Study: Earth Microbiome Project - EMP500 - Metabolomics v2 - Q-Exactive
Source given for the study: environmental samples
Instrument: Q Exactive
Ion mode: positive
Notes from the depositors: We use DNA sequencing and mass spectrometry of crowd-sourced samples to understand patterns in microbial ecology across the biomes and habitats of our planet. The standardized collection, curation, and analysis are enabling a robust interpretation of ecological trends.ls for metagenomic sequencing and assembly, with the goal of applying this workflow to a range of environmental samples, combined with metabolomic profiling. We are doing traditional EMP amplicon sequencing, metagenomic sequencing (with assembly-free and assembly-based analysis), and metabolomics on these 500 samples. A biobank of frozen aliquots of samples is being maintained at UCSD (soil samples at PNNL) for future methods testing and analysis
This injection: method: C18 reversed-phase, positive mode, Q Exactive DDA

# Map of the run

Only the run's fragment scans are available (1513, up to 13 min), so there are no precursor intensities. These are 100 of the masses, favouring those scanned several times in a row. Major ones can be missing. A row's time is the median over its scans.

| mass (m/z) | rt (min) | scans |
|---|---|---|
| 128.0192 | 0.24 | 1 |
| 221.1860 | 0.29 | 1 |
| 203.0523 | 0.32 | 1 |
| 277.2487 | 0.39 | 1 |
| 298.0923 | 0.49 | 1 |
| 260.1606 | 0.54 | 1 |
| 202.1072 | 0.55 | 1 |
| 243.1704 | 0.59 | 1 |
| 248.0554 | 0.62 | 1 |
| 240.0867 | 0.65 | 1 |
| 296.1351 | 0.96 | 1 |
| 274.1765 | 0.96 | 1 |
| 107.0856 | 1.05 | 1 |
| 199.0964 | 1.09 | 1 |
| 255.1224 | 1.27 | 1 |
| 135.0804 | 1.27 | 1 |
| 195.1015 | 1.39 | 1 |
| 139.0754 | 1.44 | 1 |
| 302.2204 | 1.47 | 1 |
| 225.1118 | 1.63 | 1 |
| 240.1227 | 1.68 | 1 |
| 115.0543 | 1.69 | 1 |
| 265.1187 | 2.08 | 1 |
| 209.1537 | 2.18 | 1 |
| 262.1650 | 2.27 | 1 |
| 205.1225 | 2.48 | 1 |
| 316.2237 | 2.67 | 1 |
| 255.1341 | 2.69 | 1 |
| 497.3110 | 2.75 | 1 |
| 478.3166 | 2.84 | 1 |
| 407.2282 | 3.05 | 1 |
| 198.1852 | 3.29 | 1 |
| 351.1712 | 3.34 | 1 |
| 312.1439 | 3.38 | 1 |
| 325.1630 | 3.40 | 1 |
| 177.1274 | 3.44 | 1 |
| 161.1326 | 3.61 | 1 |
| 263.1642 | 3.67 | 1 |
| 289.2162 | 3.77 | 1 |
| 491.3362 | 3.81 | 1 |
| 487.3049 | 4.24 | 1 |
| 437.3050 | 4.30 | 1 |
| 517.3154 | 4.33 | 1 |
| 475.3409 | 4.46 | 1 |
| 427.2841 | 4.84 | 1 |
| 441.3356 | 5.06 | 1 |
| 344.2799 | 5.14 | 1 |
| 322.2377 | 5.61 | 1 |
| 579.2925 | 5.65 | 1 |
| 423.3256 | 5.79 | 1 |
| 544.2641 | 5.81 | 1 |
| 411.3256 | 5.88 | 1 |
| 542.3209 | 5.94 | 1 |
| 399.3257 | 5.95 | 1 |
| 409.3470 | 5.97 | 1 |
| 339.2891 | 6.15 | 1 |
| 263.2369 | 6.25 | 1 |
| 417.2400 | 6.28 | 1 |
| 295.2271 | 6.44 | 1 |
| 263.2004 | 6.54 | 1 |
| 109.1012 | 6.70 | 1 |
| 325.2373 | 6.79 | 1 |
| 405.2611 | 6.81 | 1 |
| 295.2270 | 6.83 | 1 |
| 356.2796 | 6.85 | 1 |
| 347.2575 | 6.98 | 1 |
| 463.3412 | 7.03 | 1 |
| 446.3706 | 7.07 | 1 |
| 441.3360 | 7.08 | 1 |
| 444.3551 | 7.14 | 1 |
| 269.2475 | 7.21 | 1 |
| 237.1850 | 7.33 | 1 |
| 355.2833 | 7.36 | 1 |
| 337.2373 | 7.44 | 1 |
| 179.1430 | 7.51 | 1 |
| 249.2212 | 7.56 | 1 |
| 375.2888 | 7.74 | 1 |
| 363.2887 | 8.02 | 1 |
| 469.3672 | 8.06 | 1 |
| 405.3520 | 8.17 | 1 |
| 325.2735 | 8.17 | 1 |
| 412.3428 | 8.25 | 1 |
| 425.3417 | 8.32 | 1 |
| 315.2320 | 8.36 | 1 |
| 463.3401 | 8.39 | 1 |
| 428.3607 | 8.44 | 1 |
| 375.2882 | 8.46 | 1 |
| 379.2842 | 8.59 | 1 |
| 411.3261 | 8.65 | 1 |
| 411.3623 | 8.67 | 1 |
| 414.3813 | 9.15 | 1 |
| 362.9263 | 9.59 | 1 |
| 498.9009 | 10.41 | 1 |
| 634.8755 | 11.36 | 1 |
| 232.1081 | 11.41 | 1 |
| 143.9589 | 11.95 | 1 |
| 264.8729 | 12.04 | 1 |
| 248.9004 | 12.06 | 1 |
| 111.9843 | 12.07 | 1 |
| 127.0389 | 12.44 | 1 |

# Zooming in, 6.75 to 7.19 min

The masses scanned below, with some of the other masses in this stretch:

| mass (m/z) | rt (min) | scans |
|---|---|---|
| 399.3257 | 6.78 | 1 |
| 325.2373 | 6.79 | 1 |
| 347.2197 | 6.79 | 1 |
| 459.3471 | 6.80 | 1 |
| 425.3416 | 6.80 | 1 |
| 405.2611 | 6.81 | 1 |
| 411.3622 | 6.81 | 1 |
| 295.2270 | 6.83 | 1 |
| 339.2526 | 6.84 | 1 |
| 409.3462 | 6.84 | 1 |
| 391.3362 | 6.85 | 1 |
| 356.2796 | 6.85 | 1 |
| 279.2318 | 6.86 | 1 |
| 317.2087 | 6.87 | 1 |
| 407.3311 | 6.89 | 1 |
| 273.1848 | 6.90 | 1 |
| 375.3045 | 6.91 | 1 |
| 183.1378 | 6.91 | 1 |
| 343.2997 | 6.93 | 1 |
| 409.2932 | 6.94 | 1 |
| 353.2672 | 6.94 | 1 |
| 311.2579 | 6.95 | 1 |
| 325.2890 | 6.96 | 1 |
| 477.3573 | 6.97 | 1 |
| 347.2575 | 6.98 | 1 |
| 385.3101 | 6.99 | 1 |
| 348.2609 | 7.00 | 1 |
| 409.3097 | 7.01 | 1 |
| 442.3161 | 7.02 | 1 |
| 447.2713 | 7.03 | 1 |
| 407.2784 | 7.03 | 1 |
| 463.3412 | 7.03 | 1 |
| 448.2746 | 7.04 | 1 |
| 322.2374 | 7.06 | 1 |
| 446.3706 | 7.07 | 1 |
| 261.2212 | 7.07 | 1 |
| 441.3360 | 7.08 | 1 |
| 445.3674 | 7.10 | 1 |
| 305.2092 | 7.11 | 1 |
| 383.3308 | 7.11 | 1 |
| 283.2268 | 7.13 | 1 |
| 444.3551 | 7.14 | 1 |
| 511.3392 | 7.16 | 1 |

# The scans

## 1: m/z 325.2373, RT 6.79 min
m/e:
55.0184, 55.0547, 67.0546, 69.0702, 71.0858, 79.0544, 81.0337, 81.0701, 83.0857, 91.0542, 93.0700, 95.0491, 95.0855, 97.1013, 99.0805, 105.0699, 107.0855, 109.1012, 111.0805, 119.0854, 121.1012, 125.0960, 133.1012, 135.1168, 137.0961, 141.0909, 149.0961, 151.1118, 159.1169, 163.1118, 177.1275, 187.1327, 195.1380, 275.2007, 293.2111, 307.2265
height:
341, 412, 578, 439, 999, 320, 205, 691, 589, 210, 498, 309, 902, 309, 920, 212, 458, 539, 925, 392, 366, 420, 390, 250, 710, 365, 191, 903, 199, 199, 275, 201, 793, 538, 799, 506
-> A weak lead: FA 18:3;O2 methyl ester, C19H32O4, [M+H]+.
Fragment ions: 55.0184: C3H3O+; 55.0547: C4H7+; 67.0546: C5H7+; 69.0702: C5H9+; 71.0858: C5H11+; 79.0544: C6H7+; 81.0337: C5H5O+; 81.0701: C6H9+; 83.0857: C6H11+; 91.0542: C7H7+; 93.0700: C7H9+; 95.0491: C6H7O+; 95.0855: C7H11+; 97.1013: C7H13+; 99.0805: C6H11O+; 105.0699: C8H9+; 107.0855: C8H11+; 109.1012: C8H13+; 111.0805: C7H11O+; 119.0854: C9H11+; 125.0960: C8H13O+; 137.0961: C9H13O+; 141.0909: C8H13O2+; 149.0961: C10H13O+; 151.1118: C10H15O+; 163.1118: C11H15O+; 177.1275: C12H17O+; 187.1327: C10H19O3+; 195.1380: C12H19O2+; 275.2007: C18H27O2+; 293.2111: C18H29O3+ (loss of CH4O); 307.2265: C19H31O3+ (loss of H2O)

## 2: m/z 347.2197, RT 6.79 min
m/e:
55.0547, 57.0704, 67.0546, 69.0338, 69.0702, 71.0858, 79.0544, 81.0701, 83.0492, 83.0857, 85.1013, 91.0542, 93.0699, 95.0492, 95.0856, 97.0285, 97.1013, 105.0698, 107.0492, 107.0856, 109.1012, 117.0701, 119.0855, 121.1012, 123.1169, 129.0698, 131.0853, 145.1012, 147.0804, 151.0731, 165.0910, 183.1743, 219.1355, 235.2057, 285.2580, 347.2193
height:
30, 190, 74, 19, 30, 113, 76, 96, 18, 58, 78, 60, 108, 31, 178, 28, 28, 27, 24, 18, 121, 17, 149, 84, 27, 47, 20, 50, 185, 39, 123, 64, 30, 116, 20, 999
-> Elutes with scan 1, and the two masses fit one molecule, C19H32O4, as [M+H]+ there and [M+Na]+ here. So this ion is probably C19H32NaO4+.
Fragment ions: 55.0547: C4H7+; 57.0704: C4H9+; 67.0546: C5H7+; 69.0338: C4H5O+; 69.0702: C5H9+; 71.0858: C5H11+; 79.0544: C6H7+; 81.0701: C6H9+; 83.0492: C5H7O+; 83.0857: C6H11+; 85.1013: C6H13+; 91.0542: C7H7+; 93.0699: C7H9+; 95.0492: C6H7O+; 95.0856: C7H11+; 97.0285: C5H5O2+; 97.1013: C7H13+; 105.0698: C8H9+; 107.0492: C7H7O+; 107.0856: C8H11+; 109.1012: C8H13+; 117.0701: C9H9+; 119.0855: C9H11+; 129.0698: C10H9+; 147.0804: C10H11O+; 151.0731: C7H12NaO2+; 165.0910: C10H13O2+; 183.1743: C12H23O+; 219.1355: C12H20NaO2+; 235.2057: C16H27O+; 347.2193: C19H32NaO4+ precursor

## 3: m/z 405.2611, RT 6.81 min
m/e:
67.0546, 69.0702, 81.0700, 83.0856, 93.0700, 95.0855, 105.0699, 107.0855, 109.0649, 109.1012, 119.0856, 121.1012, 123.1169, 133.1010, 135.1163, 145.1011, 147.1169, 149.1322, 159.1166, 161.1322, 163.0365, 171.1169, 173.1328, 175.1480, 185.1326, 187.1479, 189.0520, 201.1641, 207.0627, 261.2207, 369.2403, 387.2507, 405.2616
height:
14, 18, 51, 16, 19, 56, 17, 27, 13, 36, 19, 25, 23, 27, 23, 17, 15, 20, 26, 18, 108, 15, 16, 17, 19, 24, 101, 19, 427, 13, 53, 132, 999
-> Ion C22H38NaO5+, likely [M+Na]+ of C22H38O5; structure open.
Fragment ions: 69.0702: C5H9+; 81.0700: C6H9+; 93.0700: C7H9+; 95.0855: C7H11+; 107.0855: C8H11+; 109.1012: C8H13+; 119.0856: C9H11+; 149.1322: C11H17+; 163.0365: C7H8NaO3+; 185.1326: C14H17+; 187.1479: C14H19+; 189.0520: C9H10NaO3+; 201.1641: C15H21+; 207.0627: C9H12NaO4+; 387.2507: C22H36NaO4+ (loss of H2O); 405.2616: C22H38NaO5+ precursor

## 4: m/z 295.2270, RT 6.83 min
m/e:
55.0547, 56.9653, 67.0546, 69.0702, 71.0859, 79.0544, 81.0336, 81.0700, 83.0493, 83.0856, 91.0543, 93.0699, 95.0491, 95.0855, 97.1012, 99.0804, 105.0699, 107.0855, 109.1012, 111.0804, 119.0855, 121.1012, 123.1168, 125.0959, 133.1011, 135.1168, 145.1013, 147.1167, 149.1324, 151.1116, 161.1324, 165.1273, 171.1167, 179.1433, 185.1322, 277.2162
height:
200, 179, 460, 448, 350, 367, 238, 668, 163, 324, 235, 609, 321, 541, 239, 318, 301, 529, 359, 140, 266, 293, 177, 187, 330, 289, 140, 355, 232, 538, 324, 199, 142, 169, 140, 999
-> C18H30O3, seen as [M+H]+: FA 18:3;O. Only the carbons, unsaturation and extra oxygens of the chain are known.
Fragment ions: 55.0547: C4H7+; 67.0546: C5H7+; 69.0702: C5H9+; 71.0859: C5H11+; 79.0544: C6H7+; 81.0336: C5H5O+; 81.0700: C6H9+; 83.0493: C5H7O+; 83.0856: C6H11+; 91.0543: C7H7+; 93.0699: C7H9+; 95.0491: C6H7O+; 95.0855: C7H11+; 97.1012: C7H13+; 99.0804: C6H11O+; 105.0699: C8H9+; 107.0855: C8H11+; 109.1012: C8H13+; 119.0855: C9H11+; 125.0959: C8H13O+; 149.1324: C11H17+; 151.1116: C10H15O+; 165.1273: C11H17O+; 179.1433: C12H19O+; 277.2162: C18H29O2+ (loss of H2O)

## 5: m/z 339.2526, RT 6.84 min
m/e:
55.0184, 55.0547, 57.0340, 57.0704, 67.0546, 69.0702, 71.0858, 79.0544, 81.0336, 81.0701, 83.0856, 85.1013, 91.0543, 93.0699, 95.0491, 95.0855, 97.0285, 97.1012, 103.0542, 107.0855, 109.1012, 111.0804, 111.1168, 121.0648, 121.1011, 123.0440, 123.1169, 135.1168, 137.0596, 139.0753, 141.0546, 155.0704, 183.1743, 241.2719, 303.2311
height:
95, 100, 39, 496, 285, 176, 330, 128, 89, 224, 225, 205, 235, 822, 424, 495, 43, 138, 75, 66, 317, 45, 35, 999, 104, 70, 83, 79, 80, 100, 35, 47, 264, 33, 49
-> Tentatively 2-[(2S)-2-hydroxy-4-oxopentadecyl]-2,3-dihydropyran-6-one, CCCCCCCCCCCC(=O)CC(O)CC1CC=CC(=O)O1 or a related isomer (C20H34O4, [M+H]+).
Fragment ions: 55.0184: C3H3O+; 55.0547: C4H7+; 57.0704: C4H9+; 67.0546: C5H7+; 69.0702: C5H9+; 71.0858: C5H11+; 79.0544: C6H7+; 81.0336: C5H5O+; 81.0701: C6H9+; 83.0856: C6H11+; 85.1013: C6H13+; 91.0543: C7H7+; 93.0699: C7H9+; 95.0491: C6H7O+; 95.0855: C7H11+; 97.0285: C5H5O2+; 97.1012: C7H13+; 103.0542: C8H7+; 107.0855: C8H11+; 109.1012: C8H13+; 111.0804: C7H11O+; 121.0648: C8H9O+; 123.0440: C7H7O2+; 137.0596: C8H9O2+; 139.0753: C8H11O2+; 155.0704: C8H11O3+; 183.1743: C12H23O+; 303.2311: C20H31O2+ (loss of 2 H2O)

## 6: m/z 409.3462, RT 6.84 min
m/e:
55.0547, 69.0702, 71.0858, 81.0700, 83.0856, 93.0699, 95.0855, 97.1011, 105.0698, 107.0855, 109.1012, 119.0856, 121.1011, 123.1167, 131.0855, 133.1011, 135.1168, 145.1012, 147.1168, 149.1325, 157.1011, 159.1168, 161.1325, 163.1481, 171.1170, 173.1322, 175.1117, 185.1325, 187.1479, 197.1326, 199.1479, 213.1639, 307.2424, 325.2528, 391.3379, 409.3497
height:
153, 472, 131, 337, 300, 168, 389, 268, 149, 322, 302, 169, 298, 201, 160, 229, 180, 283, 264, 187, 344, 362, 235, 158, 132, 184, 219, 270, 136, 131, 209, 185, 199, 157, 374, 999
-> By mass alone: 173.1322 C13H17+, 171.1170 C13H15+, 163.1481 C12H19+, 157.1011 C12H13+, 149.1325 C11H17+, 119.0856 C9H11+, 109.1012 C8H13+, 107.0855 C8H11+, 105.0698 C8H9+, 97.1011 C7H13+, 95.0855 C7H11+, 93.0699 C7H9+, 83.0856 C6H11+, 81.0700 C6H9+, 71.0858 C5H11+, 69.0702 C5H9+, 55.0547 C4H7+.

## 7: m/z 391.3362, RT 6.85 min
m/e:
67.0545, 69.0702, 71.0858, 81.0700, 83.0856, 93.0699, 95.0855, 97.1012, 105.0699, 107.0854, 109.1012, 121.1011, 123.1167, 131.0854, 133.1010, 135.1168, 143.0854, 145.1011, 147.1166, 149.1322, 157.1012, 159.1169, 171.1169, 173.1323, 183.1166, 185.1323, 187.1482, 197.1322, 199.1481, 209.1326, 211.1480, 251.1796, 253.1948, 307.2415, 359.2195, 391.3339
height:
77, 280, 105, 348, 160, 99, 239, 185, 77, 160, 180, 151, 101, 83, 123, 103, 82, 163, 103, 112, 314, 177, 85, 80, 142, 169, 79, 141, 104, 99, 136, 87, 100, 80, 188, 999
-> Tentative composition C29H43+. This ion alone may not settle the call.
Fragment ions: 67.0545: C5H7+; 69.0702: C5H9+; 71.0858: C5H11+; 81.0700: C6H9+; 83.0856: C6H11+; 93.0699: C7H9+; 95.0855: C7H11+; 97.1012: C7H13+; 105.0699: C8H9+; 107.0854: C8H11+; 109.1012: C8H13+; 143.0854: C11H11+; 149.1322: C11H17+; 157.1012: C12H13+; 171.1169: C13H15+; 173.1323: C13H17+; 183.1166: C14H15+; 185.1323: C14H17+; 187.1482: C14H19+; 197.1322: C15H17+; 199.1481: C15H19+; 209.1326: C16H17+; 211.1480: C16H19+; 251.1796: C19H23+; 253.1948: C19H25+; 307.2415: C23H31+ (loss of C6H12); 391.3339: C29H43+ precursor

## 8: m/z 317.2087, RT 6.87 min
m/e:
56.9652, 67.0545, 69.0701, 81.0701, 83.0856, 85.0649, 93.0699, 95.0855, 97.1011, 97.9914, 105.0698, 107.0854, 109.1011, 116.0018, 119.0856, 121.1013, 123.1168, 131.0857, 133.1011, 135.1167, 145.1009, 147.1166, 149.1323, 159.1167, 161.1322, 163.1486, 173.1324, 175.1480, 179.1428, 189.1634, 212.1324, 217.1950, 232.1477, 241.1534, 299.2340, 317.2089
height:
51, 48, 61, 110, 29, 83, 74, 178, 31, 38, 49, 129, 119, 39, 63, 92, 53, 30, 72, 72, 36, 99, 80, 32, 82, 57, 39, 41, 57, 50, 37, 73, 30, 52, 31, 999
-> Comes out with scan 4, and together they fit one molecule, C18H30O3, as [M+H]+ there and [M+Na]+ here. The ion is then C18H30NaO3+.
Fragment ions: 67.0545: C5H7+; 69.0701: C5H9+; 81.0701: C6H9+; 83.0856: C6H11+; 85.0649: C5H9O+; 93.0699: C7H9+; 95.0855: C7H11+; 97.1011: C7H13+; 105.0698: C8H9+; 107.0854: C8H11+; 109.1011: C8H13+; 119.0856: C9H11+; 149.1323: C11H17+; 163.1486: C12H19+; 173.1324: C13H17+; 175.1480: C13H19+; 179.1428: C12H19O+; 189.1634: C14H21+; 217.1950: C16H25+; 317.2089: C18H30NaO3+ precursor

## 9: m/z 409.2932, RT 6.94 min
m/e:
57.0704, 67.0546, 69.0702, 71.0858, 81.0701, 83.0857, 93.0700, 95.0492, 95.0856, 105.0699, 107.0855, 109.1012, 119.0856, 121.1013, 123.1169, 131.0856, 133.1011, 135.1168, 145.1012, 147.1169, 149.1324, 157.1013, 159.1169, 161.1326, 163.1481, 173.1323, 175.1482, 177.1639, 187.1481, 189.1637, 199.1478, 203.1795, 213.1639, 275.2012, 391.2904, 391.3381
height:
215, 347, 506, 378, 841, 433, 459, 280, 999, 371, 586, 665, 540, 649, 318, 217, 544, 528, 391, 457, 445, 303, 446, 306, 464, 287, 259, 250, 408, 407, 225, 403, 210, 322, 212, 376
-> Tentative composition C24H41O5+. This scan alone may not settle the call.
Fragment ions: 57.0704: C4H9+; 67.0546: C5H7+; 69.0702: C5H9+; 71.0858: C5H11+; 81.0701: C6H9+; 83.0857: C6H11+; 93.0700: C7H9+; 95.0492: C6H7O+; 95.0856: C7H11+; 105.0699: C8H9+; 107.0855: C8H11+; 109.1012: C8H13+; 119.0856: C9H11+; 149.1324: C11H17+; 157.1013: C12H13+; 163.1481: C12H19+; 173.1323: C13H17+; 175.1482: C13H19+; 177.1639: C13H21+; 187.1481: C14H19+; 189.1637: C14H21+; 199.1478: C15H19+; 203.1795: C15H23+; 213.1639: C16H21+; 275.2012: C18H27O2+

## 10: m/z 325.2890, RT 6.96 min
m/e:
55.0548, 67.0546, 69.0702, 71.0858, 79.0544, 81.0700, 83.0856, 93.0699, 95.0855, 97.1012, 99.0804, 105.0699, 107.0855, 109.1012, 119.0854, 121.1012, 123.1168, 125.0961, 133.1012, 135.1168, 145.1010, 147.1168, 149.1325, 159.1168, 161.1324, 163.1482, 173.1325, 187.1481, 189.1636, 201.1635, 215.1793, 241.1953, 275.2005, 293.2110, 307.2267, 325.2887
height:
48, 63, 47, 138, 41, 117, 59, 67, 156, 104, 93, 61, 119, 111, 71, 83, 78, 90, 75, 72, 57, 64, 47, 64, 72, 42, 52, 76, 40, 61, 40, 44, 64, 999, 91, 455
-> The ion is C24H37+. This scan alone may not settle the call.

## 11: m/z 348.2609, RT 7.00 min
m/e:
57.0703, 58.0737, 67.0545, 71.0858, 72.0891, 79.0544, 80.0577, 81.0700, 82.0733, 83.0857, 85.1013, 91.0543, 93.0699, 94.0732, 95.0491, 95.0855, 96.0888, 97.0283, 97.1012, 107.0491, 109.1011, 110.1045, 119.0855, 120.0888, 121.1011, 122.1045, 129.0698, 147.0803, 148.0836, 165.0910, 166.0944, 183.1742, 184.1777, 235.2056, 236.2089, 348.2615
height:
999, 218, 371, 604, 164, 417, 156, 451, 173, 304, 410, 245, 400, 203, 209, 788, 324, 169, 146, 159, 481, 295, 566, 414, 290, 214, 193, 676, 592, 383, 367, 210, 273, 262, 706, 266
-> Tentative composition C22H35O3+. What was isolated is the M+1 isotope of that ion.

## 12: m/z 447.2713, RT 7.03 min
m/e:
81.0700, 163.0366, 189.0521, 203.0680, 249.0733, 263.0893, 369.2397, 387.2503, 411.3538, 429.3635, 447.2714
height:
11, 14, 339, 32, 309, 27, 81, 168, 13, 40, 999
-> Ion C24H40NaO6+, likely [M+Na]+ of C24H40O6; structure open.
Structure candidates for C24H40O6 [M+Na]+, most likely first: CCCCCCCCCCCC(CC1=CC(O)C=C(OC)C1OC(C)=O)OC(C)=O (6%); 4,5-di-O-acetyl hygrophorone A14, CCCCCCCCCCCCCCC(OC(C)=O)C1(O)C(=O)C=CC1OC(C)=O (6%); 1,4-di-O-acetyl hygrophorone E14, CCCCCCCCCCCCCCC(=O)C1(O)C(OC(C)=O)C=CC1OC(C)=O (5%); CCCCCCCCCCCC1CC(OC(C)=O)CC2(CC3OC(=O)CCC3O2)O1 (in silico) (3%); CCCCCCCCCCCC(O)CC1CC(O)CC2(CC3OC(=O)C=CC3O2)O1 (in silico) (3%); none of these (77%)
Fragment ions: 163.0366: C7H8NaO3+; 189.0521: C9H10NaO3+; 203.0680: C10H12NaO3+; 249.0733: C11H14NaO5+; 263.0893: C12H16NaO5+; 369.2397: C22H34NaO3+ (loss of C2H6O3); 387.2503: C22H36NaO4+ (loss of C2H4O2); 447.2714: C24H40NaO6+ precursor

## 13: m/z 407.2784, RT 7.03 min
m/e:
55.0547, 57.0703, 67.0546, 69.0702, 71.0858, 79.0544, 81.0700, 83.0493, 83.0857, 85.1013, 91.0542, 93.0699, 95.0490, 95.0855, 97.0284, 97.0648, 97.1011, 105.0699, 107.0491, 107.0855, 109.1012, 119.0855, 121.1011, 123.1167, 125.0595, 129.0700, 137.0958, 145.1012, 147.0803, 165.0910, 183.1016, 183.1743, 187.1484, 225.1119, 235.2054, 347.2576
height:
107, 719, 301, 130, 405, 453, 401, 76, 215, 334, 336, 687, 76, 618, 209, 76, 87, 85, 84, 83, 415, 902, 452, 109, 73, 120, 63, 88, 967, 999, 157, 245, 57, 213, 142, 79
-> Tentative composition C24H39O5+.
Fragment ions: 55.0547: C4H7+; 57.0703: C4H9+; 67.0546: C5H7+; 69.0702: C5H9+; 71.0858: C5H11+; 79.0544: C6H7+; 81.0700: C6H9+; 83.0493: C5H7O+; 83.0857: C6H11+; 85.1013: C6H13+; 91.0542: C7H7+; 93.0699: C7H9+; 95.0490: C6H7O+; 95.0855: C7H11+; 97.0284: C5H5O2+; 97.0648: C6H9O+; 97.1011: C7H13+; 105.0699: C8H9+; 107.0491: C7H7O+; 107.0855: C8H11+; 109.1012: C8H13+; 119.0855: C9H11+; 125.0595: C7H9O2+; 129.0700: C10H9+; 137.0958: C9H13O+; 147.0803: C10H11O+; 165.0910: C10H13O2+; 183.1016: C10H15O3+; 183.1743: C12H23O+; 187.1484: C14H19+; 225.1119: C12H17O4+; 235.2054: C16H27O+; 347.2576: C22H35O3+ (loss of C2H4O2)

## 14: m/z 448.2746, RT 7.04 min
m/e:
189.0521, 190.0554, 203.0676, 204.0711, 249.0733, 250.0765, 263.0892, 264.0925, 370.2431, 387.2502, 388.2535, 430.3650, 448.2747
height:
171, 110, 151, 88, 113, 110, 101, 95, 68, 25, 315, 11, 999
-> Tentative composition C24H40NaO6+. What was isolated is the M+1 isotope of that ion.

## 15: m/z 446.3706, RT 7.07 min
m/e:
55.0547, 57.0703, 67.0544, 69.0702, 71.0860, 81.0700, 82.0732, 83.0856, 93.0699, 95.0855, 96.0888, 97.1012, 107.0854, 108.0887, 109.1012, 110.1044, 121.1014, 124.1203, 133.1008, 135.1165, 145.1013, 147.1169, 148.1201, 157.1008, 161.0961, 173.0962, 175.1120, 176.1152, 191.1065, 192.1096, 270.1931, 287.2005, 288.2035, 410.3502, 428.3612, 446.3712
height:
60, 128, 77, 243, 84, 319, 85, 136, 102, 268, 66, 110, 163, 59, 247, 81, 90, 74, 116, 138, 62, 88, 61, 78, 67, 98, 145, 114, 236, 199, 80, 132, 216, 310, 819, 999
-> Mass differences fit H2O to 428.3612, 2 H2O to 410.3502. By mass alone: 157.1008 C12H13+, 109.1012 C8H13+, 107.0854 C8H11+, 97.1012 C7H13+, 95.0855 C7H11+, 93.0699 C7H9+, 83.0856 C6H11+, 81.0700 C6H9+, 71.0860 C5H11+, 69.0702 C5H9+, 67.0544 C5H7+, 57.0703 C4H9+, 55.0547 C4H7+.

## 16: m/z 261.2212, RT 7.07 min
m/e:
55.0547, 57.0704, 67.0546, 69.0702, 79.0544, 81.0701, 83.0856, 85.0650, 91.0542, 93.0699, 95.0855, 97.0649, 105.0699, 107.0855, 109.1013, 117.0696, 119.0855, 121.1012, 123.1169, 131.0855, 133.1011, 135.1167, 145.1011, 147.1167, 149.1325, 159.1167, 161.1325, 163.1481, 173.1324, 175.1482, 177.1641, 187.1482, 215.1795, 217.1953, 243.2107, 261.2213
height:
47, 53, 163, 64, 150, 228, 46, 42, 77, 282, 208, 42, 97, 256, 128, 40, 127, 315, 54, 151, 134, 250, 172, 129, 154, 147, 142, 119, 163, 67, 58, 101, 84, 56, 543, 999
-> A weak lead: FA 18:3, C18H30O2, [M+H-H2O]+.
Fragment ions: 55.0547: C4H7+; 57.0704: C4H9+; 67.0546: C5H7+; 69.0702: C5H9+; 79.0544: C6H7+; 81.0701: C6H9+; 83.0856: C6H11+; 85.0650: C5H9O+; 91.0542: C7H7+; 93.0699: C7H9+; 95.0855: C7H11+; 97.0649: C6H9O+; 105.0699: C8H9+; 107.0855: C8H11+; 109.1013: C8H13+; 117.0696: C9H9+; 119.0855: C9H11+; 149.1325: C11H17+; 163.1481: C12H19+ (loss of C6H10O); 173.1324: C13H17+ (loss of C5H12O); 175.1482: C13H19+ (loss of C5H10O); 177.1641: C13H21+ (loss of C5H8O); 187.1482: C14H19+ (loss of C4H10O); 215.1795: C16H23+ (loss of C2H6O); 217.1953: C16H25+ (loss of C2H4O); 243.2107: C18H27+ (loss of H2O); 261.2213: C18H29O+ precursor

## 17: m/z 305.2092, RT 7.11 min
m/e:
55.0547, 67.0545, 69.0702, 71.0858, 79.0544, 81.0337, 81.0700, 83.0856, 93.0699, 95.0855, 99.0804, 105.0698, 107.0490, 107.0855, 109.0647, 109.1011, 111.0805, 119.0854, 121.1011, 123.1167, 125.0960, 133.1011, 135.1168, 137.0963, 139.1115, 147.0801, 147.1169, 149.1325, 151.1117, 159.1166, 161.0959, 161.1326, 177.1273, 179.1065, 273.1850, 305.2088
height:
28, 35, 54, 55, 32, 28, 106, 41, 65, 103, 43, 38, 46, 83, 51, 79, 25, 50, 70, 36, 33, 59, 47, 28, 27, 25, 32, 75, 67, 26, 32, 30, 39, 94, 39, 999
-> By mass alone: 151.1117 C10H15O+, 149.1325 C11H17+, 139.1115 C9H15O+, 137.0963 C9H13O+, 125.0960 C8H13O+, 119.0854 C9H11+, 111.0805 C7H11O+, 109.1011 C8H13+, 109.0647 C7H9O+, 107.0855 C8H11+, 107.0490 C7H7O+, 105.0698 C8H9+, 99.0804 C6H11O+, 95.0855 C7H11+, 93.0699 C7H9+, 83.0856 C6H11+, 81.0700 C6H9+, 81.0337 C5H5O+, 79.0544 C6H7+, 71.0858 C5H11+, 69.0702 C5H9+, 67.0545 C5H7+, 55.0547 C4H7+.

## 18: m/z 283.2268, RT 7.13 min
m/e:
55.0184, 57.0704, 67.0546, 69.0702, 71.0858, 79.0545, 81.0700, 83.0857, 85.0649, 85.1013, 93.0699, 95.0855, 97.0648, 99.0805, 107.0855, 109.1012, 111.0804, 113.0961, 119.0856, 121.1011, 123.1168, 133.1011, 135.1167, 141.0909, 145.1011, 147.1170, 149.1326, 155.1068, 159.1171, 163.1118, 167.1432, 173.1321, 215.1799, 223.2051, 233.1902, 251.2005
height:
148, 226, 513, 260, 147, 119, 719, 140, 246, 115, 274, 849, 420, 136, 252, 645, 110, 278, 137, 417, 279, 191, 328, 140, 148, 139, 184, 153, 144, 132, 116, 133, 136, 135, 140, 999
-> A weak lead: FA 16:2;O methyl ester, C17H30O3, [M+H]+.
Fragment ions: 55.0184: C3H3O+; 57.0704: C4H9+; 67.0546: C5H7+; 69.0702: C5H9+; 71.0858: C5H11+; 79.0545: C6H7+; 81.0700: C6H9+; 83.0857: C6H11+; 85.0649: C5H9O+; 85.1013: C6H13+; 93.0699: C7H9+; 95.0855: C7H11+; 97.0648: C6H9O+; 99.0805: C6H11O+; 107.0855: C8H11+; 109.1012: C8H13+; 111.0804: C7H11O+; 113.0961: C7H13O+; 119.0856: C9H11+; 141.0909: C8H13O2+; 149.1326: C11H17+; 155.1068: C9H15O2+; 167.1432: C11H19O+; 215.1799: C16H23+; 223.2051: C15H27O+ (loss of C2H4O2); 233.1902: C16H25O+; 251.2005: C16H27O2+ (loss of CH4O)

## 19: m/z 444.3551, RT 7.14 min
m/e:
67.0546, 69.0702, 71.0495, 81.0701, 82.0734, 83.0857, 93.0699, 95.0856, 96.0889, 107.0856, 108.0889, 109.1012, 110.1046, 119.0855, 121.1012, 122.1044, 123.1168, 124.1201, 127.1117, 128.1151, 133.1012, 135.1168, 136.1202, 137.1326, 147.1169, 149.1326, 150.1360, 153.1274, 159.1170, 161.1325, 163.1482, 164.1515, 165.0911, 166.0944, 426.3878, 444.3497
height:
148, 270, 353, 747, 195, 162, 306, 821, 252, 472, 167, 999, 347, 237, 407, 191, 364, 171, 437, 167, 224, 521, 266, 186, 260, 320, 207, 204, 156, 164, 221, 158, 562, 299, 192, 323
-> The ion is C29H47O3+. What was isolated is the M+1 isotope of that ion.

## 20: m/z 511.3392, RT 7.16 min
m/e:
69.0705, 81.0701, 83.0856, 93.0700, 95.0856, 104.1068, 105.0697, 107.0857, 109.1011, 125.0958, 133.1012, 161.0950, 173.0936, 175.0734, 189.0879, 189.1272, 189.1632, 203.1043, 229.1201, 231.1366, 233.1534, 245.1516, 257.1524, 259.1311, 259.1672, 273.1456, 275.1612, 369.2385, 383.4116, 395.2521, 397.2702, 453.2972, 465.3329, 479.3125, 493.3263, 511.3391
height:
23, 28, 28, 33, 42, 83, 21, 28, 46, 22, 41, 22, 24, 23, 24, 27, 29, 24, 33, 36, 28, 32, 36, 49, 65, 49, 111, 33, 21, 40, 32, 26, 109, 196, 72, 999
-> Tentative composition C30H48NaO5+.
Fragment ions: 69.0705: C5H9+; 81.0701: C6H9+; 83.0856: C6H11+; 93.0700: C7H9+; 95.0856: C7H11+; 105.0697: C8H9+; 107.0857: C8H11+; 109.1011: C8H13+; 125.0958: C8H13O+; 173.0936: C10H14NaO+; 175.0734: C9H12NaO2+; 189.0879: C10H14NaO2+; 189.1272: C13H17O+; 189.1632: C14H21+; 203.1043: C11H16NaO2+; 229.1201: C13H18NaO2+; 233.1534: C15H21O2+; 245.1516: C14H22NaO2+; 259.1311: C14H20NaO3+; 259.1672: C15H24NaO2+; 273.1456: C15H22NaO3+; 275.1612: C15H24NaO3+; 397.2702: C24H38NaO3+; 453.2972: C27H42NaO4+ (loss of C3H6O); 465.3329: C29H46NaO3+ (loss of CH2O2); 479.3125: C29H44NaO4+ (loss of CH4O); 511.3391: C30H48NaO5+ precursor

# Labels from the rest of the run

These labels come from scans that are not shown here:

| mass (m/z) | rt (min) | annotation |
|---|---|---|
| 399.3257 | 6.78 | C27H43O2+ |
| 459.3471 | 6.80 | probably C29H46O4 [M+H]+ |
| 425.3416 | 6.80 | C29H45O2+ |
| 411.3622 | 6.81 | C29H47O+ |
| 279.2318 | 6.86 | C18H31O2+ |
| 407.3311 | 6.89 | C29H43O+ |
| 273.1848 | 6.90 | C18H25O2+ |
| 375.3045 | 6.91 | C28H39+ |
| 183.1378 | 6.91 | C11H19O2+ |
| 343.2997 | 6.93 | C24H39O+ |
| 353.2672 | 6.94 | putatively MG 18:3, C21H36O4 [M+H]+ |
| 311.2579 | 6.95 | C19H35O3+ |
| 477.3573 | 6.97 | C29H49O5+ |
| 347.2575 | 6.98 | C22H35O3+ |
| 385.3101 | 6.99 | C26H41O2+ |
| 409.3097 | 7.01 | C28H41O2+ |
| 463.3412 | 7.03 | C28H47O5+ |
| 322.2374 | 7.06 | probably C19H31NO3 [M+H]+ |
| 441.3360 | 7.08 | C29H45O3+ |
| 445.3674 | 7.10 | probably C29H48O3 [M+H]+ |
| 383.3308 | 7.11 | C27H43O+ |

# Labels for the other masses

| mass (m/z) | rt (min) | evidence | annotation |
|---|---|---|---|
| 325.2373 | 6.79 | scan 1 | tentatively FA 18:3;O2 methyl ester, C19H32O4 [M+H]+ |
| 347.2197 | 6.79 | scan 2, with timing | probably [M+Na]+ of the molecule that gives 325.2373 (tentatively FA 18:3;O2 methyl ester) |
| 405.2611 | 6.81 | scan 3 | probably C22H38O5 [M+Na]+ |
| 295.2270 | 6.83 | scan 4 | putatively FA 18:3;O, C18H30O3 [M+H]+ |
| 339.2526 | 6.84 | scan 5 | tentatively 2-[(2S)-2-hydroxy-4-oxopentadecyl]-2,3-dihydropyran-6-one or an isomer, C20H34O4 [M+H]+ |
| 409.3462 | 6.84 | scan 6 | unknown |
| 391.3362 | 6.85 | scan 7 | tentatively C29H43+ |
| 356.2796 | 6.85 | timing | probably [M+NH4]+ of the molecule that gives 339.2526 (C20H34O4) |
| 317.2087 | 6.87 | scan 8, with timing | probably [M+Na]+ of the molecule that gives 295.2270 (putatively FA 18:3;O) |
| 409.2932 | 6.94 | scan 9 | tentatively C24H41O5+ |
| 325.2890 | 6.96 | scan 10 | probably C24H37+ |
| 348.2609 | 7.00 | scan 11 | perhaps an isotope peak of C22H35O3+ |
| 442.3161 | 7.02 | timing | probably [M+NH4]+ of the molecule that gives 447.2713 (C24H40O6) |
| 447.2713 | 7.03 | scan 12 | probably C24H40O6 [M+Na]+ |
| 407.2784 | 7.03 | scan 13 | tentatively C24H39O5+ |
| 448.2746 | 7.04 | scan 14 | perhaps an isotope peak of C24H40NaO6+ |
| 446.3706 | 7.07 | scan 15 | unknown |
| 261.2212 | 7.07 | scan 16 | tentatively FA 18:3, C18H30O2 [M+H-H2O]+ |
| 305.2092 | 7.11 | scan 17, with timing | probably [M+Na]+ of the molecule that gives 283.2268 (tentatively FA 16:2;O methyl ester) |
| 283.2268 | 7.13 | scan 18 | tentatively FA 16:2;O methyl ester, C17H30O3 [M+H]+ |
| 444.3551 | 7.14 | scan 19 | perhaps an isotope peak of C29H47O3+ |
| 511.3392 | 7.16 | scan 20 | tentatively C30H48NaO5+ |

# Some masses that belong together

- At 6.79 min, 2 masses probably come from one molecule, tentatively FA 18:3;O2 methyl ester (C19H32O4): 325.2373 [M+H]+ and 347.2197 [M+Na]+.
- At 6.83 min, 2 masses probably come from one molecule, putatively FA 18:3;O (C18H30O3): 295.2270 [M+H]+ and 317.2087 [M+Na]+.
- At 6.84 min, 2 masses probably come from one molecule, tentatively 2-[(2S)-2-hydroxy-4-oxopentadecyl]-2,3-dihydropyran-6-one or an isomer (C20H34O4): 339.2526 [M+H]+ and 356.2796 [M+NH4]+.
- At 7.03 min, 2 masses probably come from one molecule, C24H40O6: 447.2713 [M+Na]+ and 442.3161 [M+NH4]+.
- At 7.13 min, 2 masses probably come from one molecule, tentatively FA 16:2;O methyl ester (C17H30O3): 283.2268 [M+H]+ and 305.2092 [M+Na]+.